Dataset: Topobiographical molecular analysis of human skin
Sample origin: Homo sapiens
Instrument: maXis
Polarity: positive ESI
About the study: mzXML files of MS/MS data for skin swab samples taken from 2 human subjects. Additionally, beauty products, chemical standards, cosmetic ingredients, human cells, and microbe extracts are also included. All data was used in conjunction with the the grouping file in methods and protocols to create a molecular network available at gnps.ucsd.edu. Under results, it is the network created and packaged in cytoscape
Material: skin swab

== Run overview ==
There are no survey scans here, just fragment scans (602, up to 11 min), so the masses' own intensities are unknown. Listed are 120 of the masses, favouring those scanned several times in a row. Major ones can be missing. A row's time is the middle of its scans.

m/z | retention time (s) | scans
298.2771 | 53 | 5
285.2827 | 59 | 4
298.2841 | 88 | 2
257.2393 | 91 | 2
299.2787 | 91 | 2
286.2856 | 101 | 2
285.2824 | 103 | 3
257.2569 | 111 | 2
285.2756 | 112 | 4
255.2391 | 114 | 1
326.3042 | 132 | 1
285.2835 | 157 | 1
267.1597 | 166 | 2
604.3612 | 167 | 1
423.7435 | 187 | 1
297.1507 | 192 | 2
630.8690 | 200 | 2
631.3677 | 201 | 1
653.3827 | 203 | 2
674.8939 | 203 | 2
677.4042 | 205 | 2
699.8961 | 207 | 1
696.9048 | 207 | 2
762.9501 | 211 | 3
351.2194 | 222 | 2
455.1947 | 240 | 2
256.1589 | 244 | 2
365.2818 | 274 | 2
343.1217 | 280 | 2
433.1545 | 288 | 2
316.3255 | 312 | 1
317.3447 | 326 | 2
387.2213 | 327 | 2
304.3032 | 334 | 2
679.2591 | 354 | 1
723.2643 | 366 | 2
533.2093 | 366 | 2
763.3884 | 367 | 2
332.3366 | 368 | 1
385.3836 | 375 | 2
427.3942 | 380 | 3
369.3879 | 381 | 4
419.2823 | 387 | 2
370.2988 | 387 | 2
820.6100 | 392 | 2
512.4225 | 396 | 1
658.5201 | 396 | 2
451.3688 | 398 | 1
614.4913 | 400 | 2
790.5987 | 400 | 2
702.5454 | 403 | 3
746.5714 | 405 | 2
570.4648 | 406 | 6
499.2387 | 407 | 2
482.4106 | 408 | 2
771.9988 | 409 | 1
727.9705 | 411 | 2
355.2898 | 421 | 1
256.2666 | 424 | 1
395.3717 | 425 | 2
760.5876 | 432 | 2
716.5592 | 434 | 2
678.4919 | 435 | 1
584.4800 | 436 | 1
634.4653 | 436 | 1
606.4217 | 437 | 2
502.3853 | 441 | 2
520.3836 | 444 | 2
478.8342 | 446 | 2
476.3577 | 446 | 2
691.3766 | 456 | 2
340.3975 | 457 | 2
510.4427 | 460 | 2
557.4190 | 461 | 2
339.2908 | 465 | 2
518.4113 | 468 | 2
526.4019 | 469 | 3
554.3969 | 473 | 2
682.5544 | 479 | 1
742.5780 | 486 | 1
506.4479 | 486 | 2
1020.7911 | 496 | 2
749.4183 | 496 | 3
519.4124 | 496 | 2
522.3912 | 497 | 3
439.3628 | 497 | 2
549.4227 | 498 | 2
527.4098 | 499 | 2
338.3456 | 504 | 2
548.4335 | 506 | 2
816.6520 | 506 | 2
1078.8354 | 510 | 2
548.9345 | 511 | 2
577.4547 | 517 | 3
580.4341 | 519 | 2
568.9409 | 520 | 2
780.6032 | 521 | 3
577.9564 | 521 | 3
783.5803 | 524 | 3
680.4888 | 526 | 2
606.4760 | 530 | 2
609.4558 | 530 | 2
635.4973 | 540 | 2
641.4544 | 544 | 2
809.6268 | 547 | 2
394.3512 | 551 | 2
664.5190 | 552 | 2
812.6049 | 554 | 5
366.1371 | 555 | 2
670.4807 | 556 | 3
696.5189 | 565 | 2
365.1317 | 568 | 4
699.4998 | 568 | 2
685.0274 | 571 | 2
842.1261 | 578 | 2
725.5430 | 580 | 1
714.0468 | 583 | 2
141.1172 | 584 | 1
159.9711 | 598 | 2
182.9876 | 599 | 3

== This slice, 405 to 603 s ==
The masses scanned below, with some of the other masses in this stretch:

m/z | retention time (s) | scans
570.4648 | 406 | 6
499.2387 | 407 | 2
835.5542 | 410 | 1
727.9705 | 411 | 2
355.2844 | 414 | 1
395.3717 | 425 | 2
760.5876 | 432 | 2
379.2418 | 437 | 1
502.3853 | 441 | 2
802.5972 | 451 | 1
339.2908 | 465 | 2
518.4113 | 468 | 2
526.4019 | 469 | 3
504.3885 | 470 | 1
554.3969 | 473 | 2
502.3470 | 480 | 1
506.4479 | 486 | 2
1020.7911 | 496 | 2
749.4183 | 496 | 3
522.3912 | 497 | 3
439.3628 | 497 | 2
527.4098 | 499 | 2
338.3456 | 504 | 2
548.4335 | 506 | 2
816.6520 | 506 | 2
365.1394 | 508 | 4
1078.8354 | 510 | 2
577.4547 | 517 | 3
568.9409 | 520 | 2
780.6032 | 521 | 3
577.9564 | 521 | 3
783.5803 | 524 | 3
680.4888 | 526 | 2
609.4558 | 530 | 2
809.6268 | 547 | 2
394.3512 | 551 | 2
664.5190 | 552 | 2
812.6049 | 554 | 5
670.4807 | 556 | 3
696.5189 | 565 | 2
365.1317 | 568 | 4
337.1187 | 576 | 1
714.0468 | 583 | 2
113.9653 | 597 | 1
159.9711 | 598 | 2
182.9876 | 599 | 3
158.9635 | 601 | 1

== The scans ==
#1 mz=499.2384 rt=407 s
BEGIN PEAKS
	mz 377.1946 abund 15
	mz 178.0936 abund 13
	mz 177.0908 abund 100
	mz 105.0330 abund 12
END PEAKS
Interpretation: Best ion formula, uncertain: C28H35O8+. (p = 0.68).
Peak formulas, by exact mass:
105.0330 C7H5O+
177.0908 C11H13O2+
377.1946 C21H29O6+

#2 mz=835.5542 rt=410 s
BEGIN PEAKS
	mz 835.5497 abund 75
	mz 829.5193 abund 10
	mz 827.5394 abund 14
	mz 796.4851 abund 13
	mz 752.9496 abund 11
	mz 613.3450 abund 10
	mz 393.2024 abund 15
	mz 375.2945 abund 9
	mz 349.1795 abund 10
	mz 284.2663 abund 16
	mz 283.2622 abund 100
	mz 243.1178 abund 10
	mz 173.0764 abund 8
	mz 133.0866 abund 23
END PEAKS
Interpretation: Best ion formula, uncertain: C42H79N2O14+. (p = 0.59).
Peak formulas, by exact mass:
133.0866 C6H13O3+
283.2622 C18H35O2+
835.5497 C42H79N2O14+ (precursor)

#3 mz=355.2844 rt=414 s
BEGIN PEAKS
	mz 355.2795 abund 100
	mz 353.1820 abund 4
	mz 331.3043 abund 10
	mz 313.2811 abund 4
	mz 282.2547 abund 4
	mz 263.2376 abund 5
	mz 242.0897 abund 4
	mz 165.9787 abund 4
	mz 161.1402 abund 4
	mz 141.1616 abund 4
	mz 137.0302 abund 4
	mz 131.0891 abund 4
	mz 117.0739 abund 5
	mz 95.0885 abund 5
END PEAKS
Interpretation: Composition C21H39O4+; not identified further. A better scan would help confirm this.

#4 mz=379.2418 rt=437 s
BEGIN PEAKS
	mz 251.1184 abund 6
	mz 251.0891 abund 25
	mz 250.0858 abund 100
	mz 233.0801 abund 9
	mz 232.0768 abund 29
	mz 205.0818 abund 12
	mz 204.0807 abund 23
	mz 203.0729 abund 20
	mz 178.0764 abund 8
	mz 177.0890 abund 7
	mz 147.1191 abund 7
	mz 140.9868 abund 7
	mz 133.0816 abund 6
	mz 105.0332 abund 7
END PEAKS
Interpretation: Likely Octocrylene, CCCCC(CC)COC(=O)C(C#N)=C(c1ccccc1)c1ccccc1 (C24H27NO2, [M+NH4]+). (p = 0.75). Class: Benzene and substituted derivatives.
Structure candidates for C24H27NO2 [M+NH4]+, most likely first:
Octocrylene, CCCCC(CC)COC(=O)C(C#N)=C(c1ccccc1)c1ccccc1 0.75
octan-2-yl 2-cyano-3,3-diphenylprop-2-enoate, CCCCCCC(C)OC(=O)C(C#N)=C(c1ccccc1)c1ccccc1 0.04
other 0.21
Peak formulas, by exact mass:
105.0332 C7H5O+
177.0890 C11H13O2+
204.0807 C15H10N+ (piece *C(C#N)=C(c1ccccc1)c1ccccc1)
250.0858 C16H12NO2+ (piece *OC(=O)C(C#N)=C(c1ccccc1)c1ccccc1)
251.1184 C16H15N2O+

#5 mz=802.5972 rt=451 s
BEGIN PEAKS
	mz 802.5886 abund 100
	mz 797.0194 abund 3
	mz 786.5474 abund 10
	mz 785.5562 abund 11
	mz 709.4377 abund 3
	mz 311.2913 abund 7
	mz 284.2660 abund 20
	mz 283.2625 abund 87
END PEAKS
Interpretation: Best ion formula, uncertain: C44H85NO9P+. (p = 0.58).
Peak formulas, by exact mass:
283.2625 C18H35O2+
311.2913 C20H39O2+
785.5562 C44H82O9P+ (loss of NH3)
802.5886 C44H85NO9P+ (precursor)

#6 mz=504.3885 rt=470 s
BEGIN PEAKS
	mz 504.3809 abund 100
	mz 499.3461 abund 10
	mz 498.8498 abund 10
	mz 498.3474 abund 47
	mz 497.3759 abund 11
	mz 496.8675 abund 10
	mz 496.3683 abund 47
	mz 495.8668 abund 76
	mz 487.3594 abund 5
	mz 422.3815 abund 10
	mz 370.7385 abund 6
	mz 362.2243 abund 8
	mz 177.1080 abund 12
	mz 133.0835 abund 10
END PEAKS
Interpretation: Composition C27H54NO7+; not identified further. A better scan would help confirm this. Much of the strong signal is not assigned to this ion.

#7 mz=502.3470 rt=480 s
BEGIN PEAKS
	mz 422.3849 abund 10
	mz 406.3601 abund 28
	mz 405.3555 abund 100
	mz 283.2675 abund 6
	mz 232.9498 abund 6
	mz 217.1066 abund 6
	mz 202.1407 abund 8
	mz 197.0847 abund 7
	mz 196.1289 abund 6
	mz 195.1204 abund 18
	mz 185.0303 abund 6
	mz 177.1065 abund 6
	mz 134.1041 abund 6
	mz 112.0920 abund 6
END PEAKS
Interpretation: Best ion formula, uncertain: C23H52NO8S+. (p = 0.67).
Structure candidates for C23H48O8S [M+NH4]+, most likely first:
CCCCCCCCCCCCCCCOCCOCCOCCOCCOS(=O)(=O)O 0.53
other 0.47
Peak formulas, by exact mass:
197.0847 C7H17O4S+
202.1407 C10H20NO3+
217.1066 C10H17O5+
405.3555 C23H49O5+ (loss of H3NO3S)

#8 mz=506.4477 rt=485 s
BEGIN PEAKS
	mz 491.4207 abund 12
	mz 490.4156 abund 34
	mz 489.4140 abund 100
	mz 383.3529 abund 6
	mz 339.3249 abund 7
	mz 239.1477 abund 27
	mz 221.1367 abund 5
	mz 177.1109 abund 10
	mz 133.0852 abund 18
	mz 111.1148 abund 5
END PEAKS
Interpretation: [M+NH4]+ of C28H56O6; a weak lead is CCCCCCCCC=CCCCCCCCCOCCOCCOCCOCCOCCO or something close to it. (p = 0.58).
Peak formulas, by exact mass:
111.1148 C8H15+
239.1477 C10H23O6+
489.4140 C28H57O6+ (loss of NH3)

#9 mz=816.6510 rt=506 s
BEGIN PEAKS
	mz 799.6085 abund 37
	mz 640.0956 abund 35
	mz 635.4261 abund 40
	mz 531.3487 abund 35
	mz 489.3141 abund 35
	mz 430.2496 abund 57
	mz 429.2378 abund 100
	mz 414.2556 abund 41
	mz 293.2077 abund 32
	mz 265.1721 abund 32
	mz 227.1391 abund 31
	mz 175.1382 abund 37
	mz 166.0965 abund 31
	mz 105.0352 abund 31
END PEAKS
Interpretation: Best ion formula, uncertain: C46H90NO10+. A better scan would help confirm this.

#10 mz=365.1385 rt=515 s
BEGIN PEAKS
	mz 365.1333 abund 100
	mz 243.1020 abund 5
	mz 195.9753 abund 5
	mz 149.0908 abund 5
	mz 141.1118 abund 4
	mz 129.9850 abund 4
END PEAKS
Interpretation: Composition C20H22NaO5+; not identified further. This ion alone may not settle the call.

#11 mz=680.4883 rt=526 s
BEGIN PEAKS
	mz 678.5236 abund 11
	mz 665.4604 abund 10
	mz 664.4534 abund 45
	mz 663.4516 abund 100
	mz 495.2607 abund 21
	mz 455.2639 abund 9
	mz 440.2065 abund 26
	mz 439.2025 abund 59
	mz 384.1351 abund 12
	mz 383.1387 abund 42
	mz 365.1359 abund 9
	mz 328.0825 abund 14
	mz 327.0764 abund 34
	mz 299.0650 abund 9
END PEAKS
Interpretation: Likely Tris(2,4-di-tert-butylphenyl)phosphate, CC(C)(C)c1ccc(OP(=O)(Oc2ccc(C(C)(C)C)cc2C(C)(C)C)Oc2ccc(C(C)(C)C)cc2C(C)(C)C)c(C(C)(C)C)c1 (C42H63O4P, [M+NH4]+). (p = 0.80).
Structure candidates for C42H63O4P [M+NH4]+, most likely first:
Tris(2,4-di-tert-butylphenyl)phosphate, CC(C)(C)c1ccc(OP(=O)(Oc2ccc(C(C)(C)C)cc2C(C)(C)C)Oc2ccc(C(C)(C)C)cc2C(C)(C)C)c(C(C)(C)C)c1 0.80
other 0.20
Peak formulas, by exact mass:
383.1387 C22H24O4P+
384.1351 C21H23NO4P+
439.2025 C26H32O4P+
455.2639 C28H40O3P+
495.2607 C30H40O4P+
663.4516 C42H64O4P+ (loss of NH3)

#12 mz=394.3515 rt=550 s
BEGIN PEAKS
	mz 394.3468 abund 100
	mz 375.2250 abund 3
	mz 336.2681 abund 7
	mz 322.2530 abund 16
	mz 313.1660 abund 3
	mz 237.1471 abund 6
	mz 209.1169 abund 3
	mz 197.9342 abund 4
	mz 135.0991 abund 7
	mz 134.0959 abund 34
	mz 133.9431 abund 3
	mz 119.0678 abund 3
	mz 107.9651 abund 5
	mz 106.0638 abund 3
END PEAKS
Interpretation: Best ion formula, uncertain: C21H48NO5+. This spectrum alone may not be enough to confirm it.

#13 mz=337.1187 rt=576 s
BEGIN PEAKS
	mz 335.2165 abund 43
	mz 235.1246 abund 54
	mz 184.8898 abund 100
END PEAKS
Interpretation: Best ion formula, uncertain: C16H23ClNaO4+. This ion alone may not settle the call.

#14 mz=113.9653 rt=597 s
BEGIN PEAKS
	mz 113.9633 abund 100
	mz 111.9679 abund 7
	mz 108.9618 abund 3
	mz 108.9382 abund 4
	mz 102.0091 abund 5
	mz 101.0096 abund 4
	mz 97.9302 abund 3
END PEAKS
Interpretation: Reads as inorganic or metal-containing ion. A better scan would help confirm this. (p = 0.59)

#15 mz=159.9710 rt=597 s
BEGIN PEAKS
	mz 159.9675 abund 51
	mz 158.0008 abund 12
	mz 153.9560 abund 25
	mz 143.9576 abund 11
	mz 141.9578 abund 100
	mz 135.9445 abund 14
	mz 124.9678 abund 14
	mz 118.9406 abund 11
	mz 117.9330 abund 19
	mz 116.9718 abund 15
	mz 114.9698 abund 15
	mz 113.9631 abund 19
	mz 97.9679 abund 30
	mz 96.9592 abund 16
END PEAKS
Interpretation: Reads as inorganic or metal-containing ion. A better scan would help confirm this. (p = 0.74)

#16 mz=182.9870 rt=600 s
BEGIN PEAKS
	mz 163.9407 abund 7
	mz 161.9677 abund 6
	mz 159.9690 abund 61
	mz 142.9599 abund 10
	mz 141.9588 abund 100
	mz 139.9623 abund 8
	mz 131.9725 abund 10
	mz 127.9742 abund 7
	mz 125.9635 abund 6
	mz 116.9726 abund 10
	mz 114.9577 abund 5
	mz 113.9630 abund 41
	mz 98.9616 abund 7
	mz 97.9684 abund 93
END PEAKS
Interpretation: Reads as inorganic or metal-containing ion. (p = 0.80)

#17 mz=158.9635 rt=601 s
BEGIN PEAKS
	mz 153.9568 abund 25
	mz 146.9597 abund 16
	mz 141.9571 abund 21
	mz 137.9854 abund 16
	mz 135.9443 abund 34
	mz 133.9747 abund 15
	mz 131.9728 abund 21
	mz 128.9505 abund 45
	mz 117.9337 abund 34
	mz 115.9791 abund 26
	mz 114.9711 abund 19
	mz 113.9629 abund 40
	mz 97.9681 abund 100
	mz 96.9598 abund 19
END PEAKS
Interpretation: Reads as salt cluster ion. (p = 0.80)

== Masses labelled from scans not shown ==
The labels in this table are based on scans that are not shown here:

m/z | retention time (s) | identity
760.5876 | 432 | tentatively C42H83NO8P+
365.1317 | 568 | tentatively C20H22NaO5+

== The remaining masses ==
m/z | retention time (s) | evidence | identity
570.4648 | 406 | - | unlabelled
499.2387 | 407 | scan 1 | tentatively C28H35O8+
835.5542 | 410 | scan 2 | tentatively C42H79N2O14+
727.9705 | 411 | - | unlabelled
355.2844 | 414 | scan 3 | probably C21H39O4+
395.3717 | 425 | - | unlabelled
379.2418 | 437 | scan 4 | likely Octocrylene, C24H27NO2 [M+NH4]+, usually a lab contaminant
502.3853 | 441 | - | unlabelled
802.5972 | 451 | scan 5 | tentatively C44H85NO9P+
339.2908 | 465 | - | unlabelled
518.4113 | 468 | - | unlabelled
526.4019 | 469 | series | likely a PEG-type polymer or detergent, one of a series 44.026 Da apart in neutral mass
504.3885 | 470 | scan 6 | probably C27H54NO7+ (the spectrum may be mixed), in a PEG-type series, so probably a contaminant
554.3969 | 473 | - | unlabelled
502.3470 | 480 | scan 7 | tentatively C23H52NO8S+
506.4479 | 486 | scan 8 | tentatively CCCCCCCCC=CCCCCCCCCOCCOCCOCCOCCOCCO or an isomer, C28H56O6 [M+NH4]+, usually a lab contaminant
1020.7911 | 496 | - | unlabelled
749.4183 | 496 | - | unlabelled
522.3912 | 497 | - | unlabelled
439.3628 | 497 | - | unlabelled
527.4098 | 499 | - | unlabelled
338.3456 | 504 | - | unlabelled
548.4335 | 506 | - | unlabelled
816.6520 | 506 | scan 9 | tentatively C46H90NO10+
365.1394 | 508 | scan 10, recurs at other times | probably C20H22NaO5+ (perhaps background, or a peak's tail)
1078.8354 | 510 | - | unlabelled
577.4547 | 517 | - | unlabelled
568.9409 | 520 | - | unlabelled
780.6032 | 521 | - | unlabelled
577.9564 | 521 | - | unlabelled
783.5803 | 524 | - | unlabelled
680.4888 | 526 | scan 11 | likely Tris(2,4-di-tert-butylphenyl)phosphate, C42H63O4P [M+NH4]+, usually a lab contaminant
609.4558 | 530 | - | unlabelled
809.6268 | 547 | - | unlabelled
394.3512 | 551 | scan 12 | tentatively C21H48NO5+
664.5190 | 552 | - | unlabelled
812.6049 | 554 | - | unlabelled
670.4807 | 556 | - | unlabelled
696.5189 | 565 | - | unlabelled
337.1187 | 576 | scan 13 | tentatively C16H23ClNaO4+
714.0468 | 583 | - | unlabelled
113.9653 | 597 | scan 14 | probably an inorganic or metal-containing ion
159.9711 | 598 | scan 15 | probably an inorganic or metal-containing ion
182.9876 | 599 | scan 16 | probably an inorganic or metal-containing ion
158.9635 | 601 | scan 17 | probably a salt cluster ion